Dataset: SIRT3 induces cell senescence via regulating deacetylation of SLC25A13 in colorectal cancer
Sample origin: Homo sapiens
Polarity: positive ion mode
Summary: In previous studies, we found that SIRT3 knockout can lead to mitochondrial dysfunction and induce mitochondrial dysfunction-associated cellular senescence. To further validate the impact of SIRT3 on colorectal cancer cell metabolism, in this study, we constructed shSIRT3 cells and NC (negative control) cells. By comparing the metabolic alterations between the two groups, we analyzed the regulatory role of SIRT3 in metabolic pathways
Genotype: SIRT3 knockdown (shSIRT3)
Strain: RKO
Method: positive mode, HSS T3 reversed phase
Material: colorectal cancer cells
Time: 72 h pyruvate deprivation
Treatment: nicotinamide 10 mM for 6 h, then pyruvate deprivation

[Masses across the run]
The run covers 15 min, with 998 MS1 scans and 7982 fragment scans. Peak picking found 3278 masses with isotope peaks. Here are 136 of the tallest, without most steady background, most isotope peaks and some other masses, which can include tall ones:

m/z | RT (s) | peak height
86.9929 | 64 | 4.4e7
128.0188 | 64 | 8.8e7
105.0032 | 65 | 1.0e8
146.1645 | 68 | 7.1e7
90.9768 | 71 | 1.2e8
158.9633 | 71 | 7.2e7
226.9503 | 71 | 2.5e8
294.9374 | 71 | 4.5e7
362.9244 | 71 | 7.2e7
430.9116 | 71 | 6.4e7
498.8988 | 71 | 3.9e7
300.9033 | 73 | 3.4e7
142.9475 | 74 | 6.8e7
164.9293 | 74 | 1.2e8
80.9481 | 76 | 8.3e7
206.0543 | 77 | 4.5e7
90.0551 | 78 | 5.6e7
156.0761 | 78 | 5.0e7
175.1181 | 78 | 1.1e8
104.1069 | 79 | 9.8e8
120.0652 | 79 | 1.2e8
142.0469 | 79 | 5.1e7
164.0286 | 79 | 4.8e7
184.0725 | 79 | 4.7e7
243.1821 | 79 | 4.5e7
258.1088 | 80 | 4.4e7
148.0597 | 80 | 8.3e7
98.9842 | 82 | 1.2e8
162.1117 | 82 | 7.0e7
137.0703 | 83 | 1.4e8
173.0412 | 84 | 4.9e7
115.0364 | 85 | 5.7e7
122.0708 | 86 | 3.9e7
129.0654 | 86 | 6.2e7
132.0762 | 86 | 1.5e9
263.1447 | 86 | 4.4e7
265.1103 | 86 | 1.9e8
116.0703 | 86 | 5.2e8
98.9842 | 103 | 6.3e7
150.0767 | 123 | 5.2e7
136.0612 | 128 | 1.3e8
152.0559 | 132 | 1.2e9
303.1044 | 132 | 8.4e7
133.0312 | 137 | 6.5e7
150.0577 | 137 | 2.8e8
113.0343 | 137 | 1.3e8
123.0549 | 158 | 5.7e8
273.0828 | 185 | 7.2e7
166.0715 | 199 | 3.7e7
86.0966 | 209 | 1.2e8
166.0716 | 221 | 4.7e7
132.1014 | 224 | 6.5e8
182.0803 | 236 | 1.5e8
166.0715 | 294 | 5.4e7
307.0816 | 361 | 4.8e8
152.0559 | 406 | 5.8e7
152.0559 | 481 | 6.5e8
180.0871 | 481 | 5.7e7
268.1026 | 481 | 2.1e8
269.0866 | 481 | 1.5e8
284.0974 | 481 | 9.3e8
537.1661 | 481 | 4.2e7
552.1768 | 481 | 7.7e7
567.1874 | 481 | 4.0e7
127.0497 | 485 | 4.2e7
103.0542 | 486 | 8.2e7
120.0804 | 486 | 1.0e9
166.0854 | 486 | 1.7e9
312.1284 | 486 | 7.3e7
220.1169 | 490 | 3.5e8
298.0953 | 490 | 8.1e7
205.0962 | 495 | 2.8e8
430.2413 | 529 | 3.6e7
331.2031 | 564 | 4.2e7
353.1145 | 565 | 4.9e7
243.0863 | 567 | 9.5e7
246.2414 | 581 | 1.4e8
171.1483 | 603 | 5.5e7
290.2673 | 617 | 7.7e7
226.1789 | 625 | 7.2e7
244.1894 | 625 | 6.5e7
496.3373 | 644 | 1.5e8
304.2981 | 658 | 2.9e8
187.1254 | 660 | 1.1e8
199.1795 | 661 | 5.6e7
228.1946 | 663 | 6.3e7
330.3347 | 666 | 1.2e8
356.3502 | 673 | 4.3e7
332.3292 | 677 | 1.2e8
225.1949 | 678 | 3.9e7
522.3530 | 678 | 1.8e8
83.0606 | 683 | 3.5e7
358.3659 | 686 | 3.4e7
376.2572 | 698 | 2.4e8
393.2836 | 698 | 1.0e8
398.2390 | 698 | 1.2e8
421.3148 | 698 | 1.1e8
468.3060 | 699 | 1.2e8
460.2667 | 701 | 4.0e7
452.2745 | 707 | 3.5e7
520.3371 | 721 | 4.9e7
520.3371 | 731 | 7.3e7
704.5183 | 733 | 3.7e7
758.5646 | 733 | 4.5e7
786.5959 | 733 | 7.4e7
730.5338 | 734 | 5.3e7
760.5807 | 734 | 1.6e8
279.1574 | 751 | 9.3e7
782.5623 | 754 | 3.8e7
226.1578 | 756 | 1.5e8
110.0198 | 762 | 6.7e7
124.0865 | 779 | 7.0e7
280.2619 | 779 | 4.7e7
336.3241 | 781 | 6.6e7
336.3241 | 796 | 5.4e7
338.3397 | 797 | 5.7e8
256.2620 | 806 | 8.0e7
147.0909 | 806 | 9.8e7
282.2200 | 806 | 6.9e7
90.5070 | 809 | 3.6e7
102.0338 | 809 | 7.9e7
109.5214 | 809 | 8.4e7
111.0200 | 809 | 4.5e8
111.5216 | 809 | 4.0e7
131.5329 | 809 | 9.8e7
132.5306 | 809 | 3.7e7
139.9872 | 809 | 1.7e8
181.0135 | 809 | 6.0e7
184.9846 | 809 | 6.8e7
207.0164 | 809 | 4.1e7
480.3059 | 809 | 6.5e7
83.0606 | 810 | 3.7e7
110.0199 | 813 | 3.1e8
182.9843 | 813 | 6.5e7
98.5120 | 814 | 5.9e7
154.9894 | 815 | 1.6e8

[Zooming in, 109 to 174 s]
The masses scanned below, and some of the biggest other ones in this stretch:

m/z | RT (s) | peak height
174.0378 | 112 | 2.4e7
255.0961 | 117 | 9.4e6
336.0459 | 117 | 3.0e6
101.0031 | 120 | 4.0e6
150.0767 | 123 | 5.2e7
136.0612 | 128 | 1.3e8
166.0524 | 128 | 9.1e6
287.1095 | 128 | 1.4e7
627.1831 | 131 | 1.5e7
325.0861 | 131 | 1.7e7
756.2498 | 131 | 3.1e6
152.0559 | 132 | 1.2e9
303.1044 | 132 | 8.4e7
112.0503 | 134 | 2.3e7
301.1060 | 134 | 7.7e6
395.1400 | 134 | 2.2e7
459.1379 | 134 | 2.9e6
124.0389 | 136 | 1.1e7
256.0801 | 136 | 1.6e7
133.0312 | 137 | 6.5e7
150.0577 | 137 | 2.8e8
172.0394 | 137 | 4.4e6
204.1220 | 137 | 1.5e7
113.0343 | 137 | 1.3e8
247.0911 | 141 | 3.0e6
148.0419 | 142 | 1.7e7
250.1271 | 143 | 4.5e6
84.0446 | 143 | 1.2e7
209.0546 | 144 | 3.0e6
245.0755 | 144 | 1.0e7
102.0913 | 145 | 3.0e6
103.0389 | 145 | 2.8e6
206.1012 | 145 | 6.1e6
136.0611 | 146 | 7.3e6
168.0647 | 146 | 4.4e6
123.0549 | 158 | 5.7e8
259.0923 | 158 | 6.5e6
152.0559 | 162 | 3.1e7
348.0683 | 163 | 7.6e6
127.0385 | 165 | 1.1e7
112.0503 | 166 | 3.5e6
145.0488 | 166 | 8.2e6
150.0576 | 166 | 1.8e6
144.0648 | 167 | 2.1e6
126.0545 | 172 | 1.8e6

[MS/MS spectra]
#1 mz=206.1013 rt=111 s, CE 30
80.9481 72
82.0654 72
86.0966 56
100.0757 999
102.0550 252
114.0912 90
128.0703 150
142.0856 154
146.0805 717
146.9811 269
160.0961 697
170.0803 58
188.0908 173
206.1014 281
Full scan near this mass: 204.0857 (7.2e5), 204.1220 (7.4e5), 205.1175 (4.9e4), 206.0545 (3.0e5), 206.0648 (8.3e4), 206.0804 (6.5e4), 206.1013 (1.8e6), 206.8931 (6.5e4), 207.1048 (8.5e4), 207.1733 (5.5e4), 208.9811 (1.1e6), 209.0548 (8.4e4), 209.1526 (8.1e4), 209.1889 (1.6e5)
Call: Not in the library, but it fragments like a known compound (CC(O)CNC(CO)C(=O)O) offset by +42.0106 = +C2H2O. Ion C8H16NO5+, neutral C8H15NO5. The scaffold is a hypothesis.
Peak assignments: 82.0654: C5H8N+ (loss of C3H8O5); 100.0757: C5H10NO+ (loss of C3H6O4); 102.0550: C4H8NO2+ (loss of C4H8O3); 114.0912: C6H12NO+ (loss of C2H4O4); 128.0703: C6H10NO2+ (loss of C2H6O3); 142.0856: C7H12NO2+ (loss of CH2O2 + H2O); 146.0805: C6H12NO3+ (loss of C2H4O2); 160.0961: C7H14NO3+ (loss of CH2O2); 170.0803: C8H12NO3+ (loss of 2 H2O); 188.0908: C8H14NO4+ (loss of H2O); 206.1014: C8H16NO5+ (precursor)

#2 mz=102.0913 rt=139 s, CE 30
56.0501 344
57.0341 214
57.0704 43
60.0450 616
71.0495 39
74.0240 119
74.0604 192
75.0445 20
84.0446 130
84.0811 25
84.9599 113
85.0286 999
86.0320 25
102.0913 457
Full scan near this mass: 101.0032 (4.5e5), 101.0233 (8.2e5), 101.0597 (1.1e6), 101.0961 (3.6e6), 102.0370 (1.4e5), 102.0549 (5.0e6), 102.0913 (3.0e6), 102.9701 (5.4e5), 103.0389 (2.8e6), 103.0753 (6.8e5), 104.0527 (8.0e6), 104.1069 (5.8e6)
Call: The ion is C5H12NO+. Possibly formed in the source. Estimated probability 0.90. The spectrum may be mixed.
Peak assignments: 56.0501: C3H6N+ (loss of C2H6O); 57.0341: C3H5O+ (loss of C2H7N); 57.0704: C4H9+ (loss of CH3NO); 60.0450: C2H6NO+ (loss of C3H6); 74.0604: C3H8NO+ (loss of C2H4); 102.0913: C5H12NO+ (precursor)

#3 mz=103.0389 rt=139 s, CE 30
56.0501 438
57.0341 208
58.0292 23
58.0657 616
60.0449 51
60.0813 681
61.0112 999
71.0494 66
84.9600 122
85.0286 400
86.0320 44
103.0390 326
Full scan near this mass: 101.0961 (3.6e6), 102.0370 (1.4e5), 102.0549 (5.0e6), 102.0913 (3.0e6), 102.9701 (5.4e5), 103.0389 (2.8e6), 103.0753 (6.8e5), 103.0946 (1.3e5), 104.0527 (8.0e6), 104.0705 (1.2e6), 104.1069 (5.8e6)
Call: The ion is C4H7O3+. This ion alone may not settle the call. Much of the strong signal is not assigned to this ion.

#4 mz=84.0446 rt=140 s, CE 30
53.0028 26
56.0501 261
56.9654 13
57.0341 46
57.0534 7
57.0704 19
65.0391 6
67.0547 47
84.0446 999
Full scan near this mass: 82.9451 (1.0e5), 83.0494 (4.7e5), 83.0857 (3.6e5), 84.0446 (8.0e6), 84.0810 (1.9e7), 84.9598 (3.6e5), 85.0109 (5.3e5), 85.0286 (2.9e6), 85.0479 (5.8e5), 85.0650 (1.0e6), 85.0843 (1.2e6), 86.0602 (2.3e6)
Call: Likely formula C4H5NO ([M+H]+, ion C4H6NO+). Estimated probability 0.75. The spectrum may be mixed.
Peak assignments: 53.0028: C3HO+ (loss of CH5N); 56.0501: C3H6N+ (loss of CO); 57.0341: C3H5O+ (loss of HCN); 84.0446: C4H6NO+ (precursor)

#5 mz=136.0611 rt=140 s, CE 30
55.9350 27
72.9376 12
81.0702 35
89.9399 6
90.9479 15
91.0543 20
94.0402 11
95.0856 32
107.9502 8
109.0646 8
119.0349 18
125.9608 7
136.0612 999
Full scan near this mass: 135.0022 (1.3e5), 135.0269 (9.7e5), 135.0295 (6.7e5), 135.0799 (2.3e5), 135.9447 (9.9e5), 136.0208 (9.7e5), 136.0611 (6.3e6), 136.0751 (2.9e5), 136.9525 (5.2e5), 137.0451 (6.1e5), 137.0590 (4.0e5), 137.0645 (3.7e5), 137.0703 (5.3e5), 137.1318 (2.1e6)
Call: Tentative composition C5H6N5+.

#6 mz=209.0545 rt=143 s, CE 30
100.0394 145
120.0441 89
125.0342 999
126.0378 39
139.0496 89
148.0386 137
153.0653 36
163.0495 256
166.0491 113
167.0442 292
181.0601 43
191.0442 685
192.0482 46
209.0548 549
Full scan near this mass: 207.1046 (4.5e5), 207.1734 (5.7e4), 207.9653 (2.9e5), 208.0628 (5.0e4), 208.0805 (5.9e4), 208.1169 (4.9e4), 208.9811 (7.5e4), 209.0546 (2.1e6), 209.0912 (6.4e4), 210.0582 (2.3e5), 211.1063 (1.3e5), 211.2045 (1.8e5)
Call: The ion is C9H9N2O4+. Estimated probability 0.99.
Peak assignments: 100.0394: C4H6NO2+ (loss of C5H3NO2); 120.0441: C7H6NO+ (loss of C2H3NO3); 125.0342: C5H5N2O2+ (loss of C4H4O2); 139.0496: C6H7N2O2+ (loss of C3H2O2); 148.0386: C8H6NO2+ (loss of CH3NO2); 163.0495: C8H7N2O2+ (loss of CH2O2); 166.0491: C8H8NO3+ (loss of HNCO); 167.0442: C7H7N2O3+ (loss of C2H2O); 181.0601: C8H9N2O3+ (loss of CO); 191.0442: C9H7N2O3+ (loss of H2O); 209.0548: C9H9N2O4+ (precursor)

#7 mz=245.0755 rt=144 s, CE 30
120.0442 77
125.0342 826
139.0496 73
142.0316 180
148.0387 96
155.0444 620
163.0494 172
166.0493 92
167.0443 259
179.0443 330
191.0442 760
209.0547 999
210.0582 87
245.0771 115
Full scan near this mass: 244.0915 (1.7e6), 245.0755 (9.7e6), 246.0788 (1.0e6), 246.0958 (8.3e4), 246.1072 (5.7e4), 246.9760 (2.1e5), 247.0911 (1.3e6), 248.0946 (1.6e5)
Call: Neutral formula C9H12N2O6 ([M+H]+); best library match Pseudouridine, SMILES O=c1[nH]cc(C2OC(CO)C(O)C2O)c(=O)[nH]1. No standard was run, so an isomer is possible.
Peak assignments: 120.0442: C7H6NO+ (loss of C2H7NO5); 125.0342: C5H5N2O2+ (loss of C4H8O4); 139.0496: C6H7N2O2+ (loss of C3H6O4); 148.0387: C8H6NO2+; 155.0444: C6H7N2O3+ (loss of C3H6O3); 163.0494: C8H7N2O2+; 166.0493: C8H8NO3+ (loss of CH5NO3); 167.0443: C7H7N2O3+ (loss of C2H6O3); 179.0443: C8H7N2O3+; 191.0442: C9H7N2O3+ (loss of 3 H2O); 209.0547: C9H9N2O4+ (loss of 2 H2O); 245.0771: C9H13N2O6+ (precursor)

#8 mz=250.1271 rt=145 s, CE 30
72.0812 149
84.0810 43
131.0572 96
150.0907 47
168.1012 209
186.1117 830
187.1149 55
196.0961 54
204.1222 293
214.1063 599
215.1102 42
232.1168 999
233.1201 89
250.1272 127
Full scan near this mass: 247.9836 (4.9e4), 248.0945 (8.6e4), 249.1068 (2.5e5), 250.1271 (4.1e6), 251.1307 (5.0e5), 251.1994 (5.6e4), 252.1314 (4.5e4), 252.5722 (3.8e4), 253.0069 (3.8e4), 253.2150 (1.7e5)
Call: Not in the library, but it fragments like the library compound (CC(C)CC(NC(C=O)C(O)C(O)C(O)CO)C(=O)O) offset by -44.0262 = -C2H4O. Likely C10H19NO6, observed as [M+H]+. The link is tentative.
Peak assignments: 84.0810: C5H10N+ (loss of C5H10O6); 150.0907: C9H12NO+; 168.1012: C9H14NO2+; 186.1117: C9H16NO3+ (loss of CH2O2 + H2O); 196.0961: C10H14NO3+ (loss of 3 H2O); 204.1222: C9H18NO4+ (loss of CH2O2); 214.1063: C10H16NO4+ (loss of 2 H2O); 232.1168: C10H18NO5+ (loss of H2O); 250.1272: C10H20NO6+ (precursor)

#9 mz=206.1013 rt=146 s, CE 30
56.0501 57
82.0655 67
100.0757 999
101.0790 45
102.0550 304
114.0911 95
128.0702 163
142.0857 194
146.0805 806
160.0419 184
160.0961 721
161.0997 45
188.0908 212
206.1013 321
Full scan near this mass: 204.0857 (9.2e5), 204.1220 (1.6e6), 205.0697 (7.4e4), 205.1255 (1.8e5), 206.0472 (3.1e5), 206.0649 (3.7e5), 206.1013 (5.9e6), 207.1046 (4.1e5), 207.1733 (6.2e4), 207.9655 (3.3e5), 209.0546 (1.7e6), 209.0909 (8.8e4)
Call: Level 3: related to the [M+H]+ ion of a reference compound, CC(=O)OC(C)C(NC(C)C(O)O)C(=O)O, with -CH2O (-30.0106 Da). Formula C8H15NO5, [M+H]+. The link is tentative.
Peak assignments: 56.0501: C3H6N+ (loss of C5H10O5); 82.0655: C5H8N+ (loss of C3H8O5); 100.0757: C5H10NO+ (loss of C3H6O4); 102.0550: C4H8NO2+ (loss of C4H8O3); 128.0702: C6H10NO2+ (loss of C2H6O3); 142.0857: C7H12NO2+ (loss of CH2O2 + H2O); 146.0805: C6H12NO3+ (loss of C2H4O2); 160.0961: C7H14NO3+ (loss of CH2O2); 188.0908: C8H14NO4+ (loss of H2O); 206.1013: C8H16NO5+ (precursor)

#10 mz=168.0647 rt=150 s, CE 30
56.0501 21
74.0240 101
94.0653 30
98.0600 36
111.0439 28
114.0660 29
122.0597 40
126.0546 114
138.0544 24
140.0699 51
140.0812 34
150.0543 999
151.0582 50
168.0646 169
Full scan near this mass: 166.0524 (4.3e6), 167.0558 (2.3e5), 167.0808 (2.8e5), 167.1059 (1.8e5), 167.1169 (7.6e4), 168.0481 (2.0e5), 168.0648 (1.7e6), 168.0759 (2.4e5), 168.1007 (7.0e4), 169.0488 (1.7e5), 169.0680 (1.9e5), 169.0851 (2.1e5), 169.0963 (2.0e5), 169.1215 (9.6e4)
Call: The ion is C8H10NO3+. Estimated probability 1.00.
Peak assignments: 74.0240: C2H4NO2+ (loss of C6H6O); 122.0597: C7H8NO+ (loss of CH2O2); 126.0546: C6H8NO2+ (loss of C2H2O); 140.0699: C7H10NO2+ (loss of CO); 150.0543: C8H8NO2+ (loss of H2O); 168.0646: C8H10NO3+ (precursor)

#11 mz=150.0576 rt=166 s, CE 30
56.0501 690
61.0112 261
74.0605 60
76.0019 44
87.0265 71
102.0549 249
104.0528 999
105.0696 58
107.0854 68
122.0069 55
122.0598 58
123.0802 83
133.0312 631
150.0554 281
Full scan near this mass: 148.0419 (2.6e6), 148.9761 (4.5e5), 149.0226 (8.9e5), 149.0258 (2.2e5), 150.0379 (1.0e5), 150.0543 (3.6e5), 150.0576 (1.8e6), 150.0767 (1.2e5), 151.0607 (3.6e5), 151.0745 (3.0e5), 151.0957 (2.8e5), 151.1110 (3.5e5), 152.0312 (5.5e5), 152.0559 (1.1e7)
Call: [M+H]+, C5H11NO2S, CSCCC(N)C(=O)O, Methionine [level 2].
Peak assignments: 56.0501: C3H6N+ (loss of C2H6O2S); 61.0112: C2H5S+ (loss of C3H7NO2); 74.0605: C3H8NO+ (loss of C2H4OS); 87.0265: C4H7S+ (loss of CH5NO2); 102.0549: C4H8NO2+ (loss of CH4S); 104.0528: C4H10NS+ (loss of CH2O2); 133.0312: C5H9O2S+ (loss of NH3)

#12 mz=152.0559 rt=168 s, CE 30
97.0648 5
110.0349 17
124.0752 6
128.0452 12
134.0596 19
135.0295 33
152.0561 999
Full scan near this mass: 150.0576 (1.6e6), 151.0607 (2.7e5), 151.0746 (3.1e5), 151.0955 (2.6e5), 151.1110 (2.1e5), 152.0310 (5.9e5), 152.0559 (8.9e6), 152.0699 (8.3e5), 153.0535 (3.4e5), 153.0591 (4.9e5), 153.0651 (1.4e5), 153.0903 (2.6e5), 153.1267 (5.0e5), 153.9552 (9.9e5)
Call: The ion is C5H6N5O+. Estimated probability 0.99.
Peak assignments: 110.0349: C4H4N3O+ (loss of CH2N2); 135.0295: C5H3N4O+ (loss of NH3); 152.0561: C5H6N5O+ (precursor)

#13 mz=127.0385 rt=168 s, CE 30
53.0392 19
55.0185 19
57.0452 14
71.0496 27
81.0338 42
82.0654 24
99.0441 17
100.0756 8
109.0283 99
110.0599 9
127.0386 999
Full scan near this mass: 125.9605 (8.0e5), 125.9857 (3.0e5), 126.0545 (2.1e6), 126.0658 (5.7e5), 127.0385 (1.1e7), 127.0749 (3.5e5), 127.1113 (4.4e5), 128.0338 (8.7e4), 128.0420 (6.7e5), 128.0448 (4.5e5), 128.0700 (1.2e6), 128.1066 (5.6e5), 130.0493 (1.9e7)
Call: The ion is C6H7O3+. Estimated probability 1.00.
Peak assignments: 53.0392: C4H5+ (loss of C2H2O3); 55.0185: C3H3O+ (loss of C3H4O2); 71.0496: C4H7O+ (loss of C2O2); 81.0338: C5H5O+ (loss of CH2O2); 99.0441: C5H7O2+ (loss of CO); 109.0283: C6H5O2+ (loss of H2O); 127.0386: C6H7O3+ (precursor)

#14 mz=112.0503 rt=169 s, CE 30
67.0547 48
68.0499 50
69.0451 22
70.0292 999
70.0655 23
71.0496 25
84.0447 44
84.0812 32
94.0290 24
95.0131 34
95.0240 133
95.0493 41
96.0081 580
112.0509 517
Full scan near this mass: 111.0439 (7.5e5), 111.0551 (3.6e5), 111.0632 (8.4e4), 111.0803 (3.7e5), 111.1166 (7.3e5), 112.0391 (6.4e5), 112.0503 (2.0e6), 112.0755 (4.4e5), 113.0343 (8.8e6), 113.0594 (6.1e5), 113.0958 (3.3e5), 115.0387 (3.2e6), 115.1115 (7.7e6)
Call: Likely formula C4H5N3O ([M+H]+, ion C4H6N3O+). Estimated probability 0.96. Likely class: Diazines.
Chance of each structure for C4H5N3O [M+H]+: Isocytosine, Nc1nc(=O)cc[nH]1 (34%); Cytosine, N=c1ccnc(O)[nH]1 (13%); 1,3-dihydro-1,3,5-triazepin-2-one, O=C1NC=CN=CN1 (7%); other (46%)
Peak assignments: 70.0292: C3H4NO+ (loss of CH2N2); 95.0240: C4H3N2O+ (loss of NH3); 112.0509: C4H6N3O+ (precursor)

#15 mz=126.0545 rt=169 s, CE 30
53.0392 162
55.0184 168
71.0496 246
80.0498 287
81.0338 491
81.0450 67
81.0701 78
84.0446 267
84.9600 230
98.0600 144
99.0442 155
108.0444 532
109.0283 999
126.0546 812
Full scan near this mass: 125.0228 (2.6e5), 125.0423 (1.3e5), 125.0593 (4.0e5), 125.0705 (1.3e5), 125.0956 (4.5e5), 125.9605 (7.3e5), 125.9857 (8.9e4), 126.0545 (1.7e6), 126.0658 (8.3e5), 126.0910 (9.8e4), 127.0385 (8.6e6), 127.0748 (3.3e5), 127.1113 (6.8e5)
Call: The ion is C6H8NO2+. Possibly formed in the source. Estimated probability 0.99.
Peak assignments: 53.0392: C4H5+ (loss of C2H3NO2); 55.0184: C3H3O+ (loss of C3H5NO); 71.0496: C4H7O+ (loss of C2HNO); 80.0498: C5H6N+ (loss of CH2O2); 81.0338: C5H5O+ (loss of CH3NO); 84.0446: C4H6NO+ (loss of C2H2O); 98.0600: C5H8NO+ (loss of CO); 99.0442: C5H7O2+ (loss of HCN); 108.0444: C6H6NO+ (loss of H2O); 109.0283: C6H5O2+ (loss of NH3); 126.0546: C6H8NO2+ (precursor)

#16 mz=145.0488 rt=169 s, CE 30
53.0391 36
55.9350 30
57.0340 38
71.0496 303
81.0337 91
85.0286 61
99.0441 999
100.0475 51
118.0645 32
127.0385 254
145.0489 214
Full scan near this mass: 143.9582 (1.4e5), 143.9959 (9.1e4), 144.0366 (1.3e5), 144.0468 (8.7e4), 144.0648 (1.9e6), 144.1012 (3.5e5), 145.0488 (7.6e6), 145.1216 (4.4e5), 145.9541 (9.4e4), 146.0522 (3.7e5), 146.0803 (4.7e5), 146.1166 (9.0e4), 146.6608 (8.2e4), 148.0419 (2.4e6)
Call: The ion is C6H9O4+. Estimated probability 1.00.
Peak assignments: 71.0496: C4H7O+ (loss of C2H2O3); 81.0337: C5H5O+ (loss of CH2O2 + H2O); 85.0286: C4H5O2+ (loss of C2H4O2); 99.0441: C5H7O2+ (loss of CH2O2); 127.0385: C6H7O3+ (loss of H2O); 145.0489: C6H9O4+ (precursor)

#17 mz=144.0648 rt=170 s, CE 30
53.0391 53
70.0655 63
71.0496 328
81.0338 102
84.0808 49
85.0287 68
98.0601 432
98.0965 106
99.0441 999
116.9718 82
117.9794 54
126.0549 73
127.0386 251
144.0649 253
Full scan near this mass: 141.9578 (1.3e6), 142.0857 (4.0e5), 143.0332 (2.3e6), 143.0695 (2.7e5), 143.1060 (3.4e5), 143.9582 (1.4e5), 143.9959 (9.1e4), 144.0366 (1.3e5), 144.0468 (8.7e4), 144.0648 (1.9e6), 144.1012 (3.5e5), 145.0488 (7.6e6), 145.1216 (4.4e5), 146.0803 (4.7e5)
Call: The ion is C6H10NO3+. Possibly formed in the source. Estimated probability 1.00.
Peak assignments: 53.0391: C4H5+ (loss of C2H5NO3); 71.0496: C4H7O+ (loss of C2H3NO2); 81.0338: C5H5O+ (loss of CH5NO2); 85.0287: C4H5O2+ (loss of C2H5NO); 99.0441: C5H7O2+ (loss of CH3NO); 127.0386: C6H7O3+ (loss of NH3); 144.0649: C6H10NO3+ (precursor)

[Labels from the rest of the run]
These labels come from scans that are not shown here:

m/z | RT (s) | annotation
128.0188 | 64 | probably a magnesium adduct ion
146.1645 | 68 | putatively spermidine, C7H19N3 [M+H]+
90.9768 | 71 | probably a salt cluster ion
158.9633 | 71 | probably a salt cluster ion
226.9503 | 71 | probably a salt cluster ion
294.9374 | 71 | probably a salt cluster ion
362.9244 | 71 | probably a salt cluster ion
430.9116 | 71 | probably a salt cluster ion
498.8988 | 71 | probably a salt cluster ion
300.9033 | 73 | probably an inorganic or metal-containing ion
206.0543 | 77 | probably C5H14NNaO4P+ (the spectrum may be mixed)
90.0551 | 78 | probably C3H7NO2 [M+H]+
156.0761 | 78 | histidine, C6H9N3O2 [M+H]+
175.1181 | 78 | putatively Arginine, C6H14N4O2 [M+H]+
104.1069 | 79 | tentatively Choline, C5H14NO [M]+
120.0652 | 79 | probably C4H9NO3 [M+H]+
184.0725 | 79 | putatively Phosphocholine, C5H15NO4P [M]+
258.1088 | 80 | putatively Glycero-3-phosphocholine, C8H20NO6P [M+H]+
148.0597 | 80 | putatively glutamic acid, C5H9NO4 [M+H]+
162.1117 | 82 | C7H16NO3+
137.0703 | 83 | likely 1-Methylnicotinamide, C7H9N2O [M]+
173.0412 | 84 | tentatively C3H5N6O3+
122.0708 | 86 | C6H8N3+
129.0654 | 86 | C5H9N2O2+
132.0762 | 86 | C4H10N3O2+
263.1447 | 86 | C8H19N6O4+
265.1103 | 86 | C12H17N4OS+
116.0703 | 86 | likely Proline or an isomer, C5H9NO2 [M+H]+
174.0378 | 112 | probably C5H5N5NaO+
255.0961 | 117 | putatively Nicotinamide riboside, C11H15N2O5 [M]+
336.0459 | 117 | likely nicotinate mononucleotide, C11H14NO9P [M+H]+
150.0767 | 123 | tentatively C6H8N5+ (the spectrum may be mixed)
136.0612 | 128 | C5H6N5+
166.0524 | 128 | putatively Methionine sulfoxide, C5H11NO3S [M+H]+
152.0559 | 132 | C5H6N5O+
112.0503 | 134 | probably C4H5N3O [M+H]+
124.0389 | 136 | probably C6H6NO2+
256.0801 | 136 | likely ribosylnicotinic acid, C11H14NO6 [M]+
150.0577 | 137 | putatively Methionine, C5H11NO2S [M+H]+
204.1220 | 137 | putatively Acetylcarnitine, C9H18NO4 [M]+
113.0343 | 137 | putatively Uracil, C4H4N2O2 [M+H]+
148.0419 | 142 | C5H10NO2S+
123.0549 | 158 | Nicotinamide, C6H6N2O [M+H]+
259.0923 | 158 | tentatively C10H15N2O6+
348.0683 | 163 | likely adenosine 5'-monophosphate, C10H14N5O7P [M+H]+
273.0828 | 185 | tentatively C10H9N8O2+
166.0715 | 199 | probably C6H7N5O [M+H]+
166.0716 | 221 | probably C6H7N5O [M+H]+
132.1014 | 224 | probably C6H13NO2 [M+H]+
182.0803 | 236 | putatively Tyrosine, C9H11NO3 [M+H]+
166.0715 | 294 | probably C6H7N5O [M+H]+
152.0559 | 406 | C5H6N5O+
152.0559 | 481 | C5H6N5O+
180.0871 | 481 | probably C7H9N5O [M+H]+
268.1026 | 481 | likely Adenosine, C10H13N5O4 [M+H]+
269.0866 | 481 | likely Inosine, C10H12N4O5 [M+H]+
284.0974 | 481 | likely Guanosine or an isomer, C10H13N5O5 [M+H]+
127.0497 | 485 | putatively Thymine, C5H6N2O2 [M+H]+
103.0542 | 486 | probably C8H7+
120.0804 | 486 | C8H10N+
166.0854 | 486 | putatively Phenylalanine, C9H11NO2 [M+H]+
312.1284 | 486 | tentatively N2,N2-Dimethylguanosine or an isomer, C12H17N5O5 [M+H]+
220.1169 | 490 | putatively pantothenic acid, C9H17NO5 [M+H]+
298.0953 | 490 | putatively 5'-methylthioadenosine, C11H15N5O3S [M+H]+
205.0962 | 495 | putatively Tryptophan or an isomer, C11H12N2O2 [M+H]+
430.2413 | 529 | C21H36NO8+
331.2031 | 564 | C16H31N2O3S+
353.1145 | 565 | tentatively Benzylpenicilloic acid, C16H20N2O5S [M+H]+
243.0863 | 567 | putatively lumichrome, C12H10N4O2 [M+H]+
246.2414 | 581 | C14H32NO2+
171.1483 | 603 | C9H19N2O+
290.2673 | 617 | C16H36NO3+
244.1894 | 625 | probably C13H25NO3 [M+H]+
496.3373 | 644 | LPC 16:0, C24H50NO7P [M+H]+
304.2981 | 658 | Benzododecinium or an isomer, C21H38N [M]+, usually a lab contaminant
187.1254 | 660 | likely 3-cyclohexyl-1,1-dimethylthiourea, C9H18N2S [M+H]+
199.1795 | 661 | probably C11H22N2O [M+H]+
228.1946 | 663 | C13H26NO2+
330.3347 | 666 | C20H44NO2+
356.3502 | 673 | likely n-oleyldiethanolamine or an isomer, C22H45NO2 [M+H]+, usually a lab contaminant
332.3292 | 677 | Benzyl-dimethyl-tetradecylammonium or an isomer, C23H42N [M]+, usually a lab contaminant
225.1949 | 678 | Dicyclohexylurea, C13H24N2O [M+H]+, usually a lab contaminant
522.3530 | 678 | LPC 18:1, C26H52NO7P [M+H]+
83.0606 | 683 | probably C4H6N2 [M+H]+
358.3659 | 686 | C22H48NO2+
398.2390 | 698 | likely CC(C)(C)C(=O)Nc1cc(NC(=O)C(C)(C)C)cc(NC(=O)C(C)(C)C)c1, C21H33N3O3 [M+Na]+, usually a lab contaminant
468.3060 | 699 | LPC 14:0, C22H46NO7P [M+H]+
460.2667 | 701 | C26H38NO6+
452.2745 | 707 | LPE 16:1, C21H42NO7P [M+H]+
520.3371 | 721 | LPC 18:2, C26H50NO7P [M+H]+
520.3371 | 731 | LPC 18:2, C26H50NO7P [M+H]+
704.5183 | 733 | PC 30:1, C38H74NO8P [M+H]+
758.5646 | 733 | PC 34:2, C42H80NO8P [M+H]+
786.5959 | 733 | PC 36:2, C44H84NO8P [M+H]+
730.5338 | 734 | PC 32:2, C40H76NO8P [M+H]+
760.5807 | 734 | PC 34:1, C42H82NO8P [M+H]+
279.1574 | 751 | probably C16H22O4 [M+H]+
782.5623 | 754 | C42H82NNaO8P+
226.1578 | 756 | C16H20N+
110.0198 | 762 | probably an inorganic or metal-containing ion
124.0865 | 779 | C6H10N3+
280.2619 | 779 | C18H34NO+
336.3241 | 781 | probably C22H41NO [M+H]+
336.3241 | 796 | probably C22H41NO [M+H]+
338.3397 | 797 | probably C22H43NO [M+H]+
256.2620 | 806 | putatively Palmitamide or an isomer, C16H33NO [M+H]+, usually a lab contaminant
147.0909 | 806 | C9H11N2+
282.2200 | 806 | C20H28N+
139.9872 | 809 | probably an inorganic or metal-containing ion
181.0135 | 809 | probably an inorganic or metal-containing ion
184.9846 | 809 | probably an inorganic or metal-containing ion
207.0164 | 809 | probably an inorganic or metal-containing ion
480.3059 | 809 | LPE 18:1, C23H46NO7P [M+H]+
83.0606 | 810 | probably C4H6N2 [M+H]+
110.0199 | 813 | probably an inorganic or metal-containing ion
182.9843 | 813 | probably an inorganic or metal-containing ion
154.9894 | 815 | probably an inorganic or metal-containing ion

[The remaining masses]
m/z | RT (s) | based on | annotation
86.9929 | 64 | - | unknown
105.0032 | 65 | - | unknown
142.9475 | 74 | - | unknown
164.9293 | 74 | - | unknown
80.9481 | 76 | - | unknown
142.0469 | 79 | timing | probably [M+Na]+ of the molecule that gives 120.0652 (C4H9NO3)
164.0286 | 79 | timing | probably [M+2Na-H]+ of the molecule that gives 120.0652 (C4H9NO3)
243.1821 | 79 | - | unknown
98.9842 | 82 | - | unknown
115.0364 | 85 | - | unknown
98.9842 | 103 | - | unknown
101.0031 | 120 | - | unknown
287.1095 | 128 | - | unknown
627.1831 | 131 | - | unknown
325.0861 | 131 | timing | probably [2M+Na]+ of the molecule that gives 152.0559 (C5H5N5O)
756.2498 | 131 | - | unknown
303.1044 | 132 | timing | probably [2M+H]+ of the molecule that gives 152.0559 (C5H5N5O)
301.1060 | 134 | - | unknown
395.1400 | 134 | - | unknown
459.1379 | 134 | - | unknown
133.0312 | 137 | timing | probably [M+H-NH3]+ of the molecule that gives 150.0577 (putatively Methionine)
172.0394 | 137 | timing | probably [M+Na]+ of the molecule that gives 150.0577 (putatively Methionine)
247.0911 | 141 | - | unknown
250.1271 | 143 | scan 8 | probably C10H19NO6 [M+H]+
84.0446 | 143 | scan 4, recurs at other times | probably C4H5NO [M+H]+ (the spectrum may be mixed) (perhaps background, or a peak's tail)
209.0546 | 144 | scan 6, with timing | probably [M+H-2H2O]+ of the molecule that gives 245.0755 (putatively Pseudouridine)
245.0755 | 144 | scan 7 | putatively Pseudouridine, C9H12N2O6 [M+H]+
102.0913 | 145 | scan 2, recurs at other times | C5H12NO+ (the spectrum may be mixed) (perhaps background, or a peak's tail)
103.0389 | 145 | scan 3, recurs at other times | probably C4H7O3+ (the spectrum may be mixed) (perhaps background, or a peak's tail)
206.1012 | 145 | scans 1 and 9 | probably C8H15NO5 [M+H]+
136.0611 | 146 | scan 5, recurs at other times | tentatively C5H6N5+ (perhaps background, or a peak's tail)
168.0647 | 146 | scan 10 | C8H10NO3+
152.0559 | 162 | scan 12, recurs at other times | C5H6N5O+ (perhaps background, or a peak's tail)
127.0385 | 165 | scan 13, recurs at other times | C6H7O3+ (perhaps background, or a peak's tail)
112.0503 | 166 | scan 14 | probably C4H5N3O [M+H]+
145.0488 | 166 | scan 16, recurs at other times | C6H9O4+ (perhaps background, or a peak's tail)
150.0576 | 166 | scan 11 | putatively Methionine, C5H11NO2S [M+H]+
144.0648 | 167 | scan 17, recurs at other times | C6H10NO3+ (perhaps background, or a peak's tail)
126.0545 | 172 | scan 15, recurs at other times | C6H8NO2+ (perhaps background, or a peak's tail)
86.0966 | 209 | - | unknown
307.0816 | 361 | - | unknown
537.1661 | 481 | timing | probably [2M+H]+ of the molecule that gives 269.0866 (likely Inosine)
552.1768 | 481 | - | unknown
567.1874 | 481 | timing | probably [2M+H]+ of the molecule that gives 284.0974 (likely Guanosine or an isomer)
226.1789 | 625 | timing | probably [M+H-H2O]+ of the molecule that gives 244.1894 (C13H25NO3)
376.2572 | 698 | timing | probably [M+H]+ of the molecule that gives 398.2390 (C21H33N3O3), usually a lab contaminant
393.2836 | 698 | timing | probably [M+NH4]+ of the molecule that gives 398.2390 (C21H33N3O3), usually a lab contaminant
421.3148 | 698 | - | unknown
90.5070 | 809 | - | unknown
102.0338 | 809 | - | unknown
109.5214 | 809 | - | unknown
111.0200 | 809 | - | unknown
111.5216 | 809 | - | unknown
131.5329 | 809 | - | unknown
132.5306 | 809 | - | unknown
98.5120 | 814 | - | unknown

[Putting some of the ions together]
- At 79 s, 3 masses probably come from one molecule, C4H9NO3: 120.0652 [M+H]+, 142.0469 [M+Na]+ and 164.0286 [M+2Na-H]+.
- At 132 s, 3 masses probably come from one molecule, C5H5N5O: 152.0559 [M+H]+, 303.1044 [2M+H]+ and 325.0861 [2M+Na]+.
- At 137 s, 3 masses probably come from one molecule, putatively Methionine (C5H11NO2S): 150.0577 [M+H]+, 172.0394 [M+Na]+ and 133.0312 [M+H-NH3]+.
- At 144 s, 2 masses probably come from one molecule, putatively Pseudouridine (C9H12N2O6): 245.0755 [M+H]+ and 209.0546 [M+H-2H2O]+.
- At 481 s, 2 masses probably come from one molecule, likely Guanosine or an isomer (C10H13N5O5): 284.0974 [M+H]+ and 567.1874 [2M+H]+.
- At 481 s, 2 masses probably come from one molecule, likely Inosine (C10H12N4O5): 269.0866 [M+H]+ and 537.1661 [2M+H]+.
- At 625 s, 2 masses probably come from one molecule, C13H25NO3: 244.1894 [M+H]+ and 226.1789 [M+H-H2O]+.
- At 698 s, 3 masses probably come from one molecule, likely CC(C)(C)C(=O)Nc1cc(NC(=O)C(C)(C)C)cc(NC(=O)C(C)(C)C)c1 (C21H33N3O3), usually a lab contaminant: 398.2390 [M+Na]+, 376.2572 [M+H]+ and 393.2836 [M+NH4]+.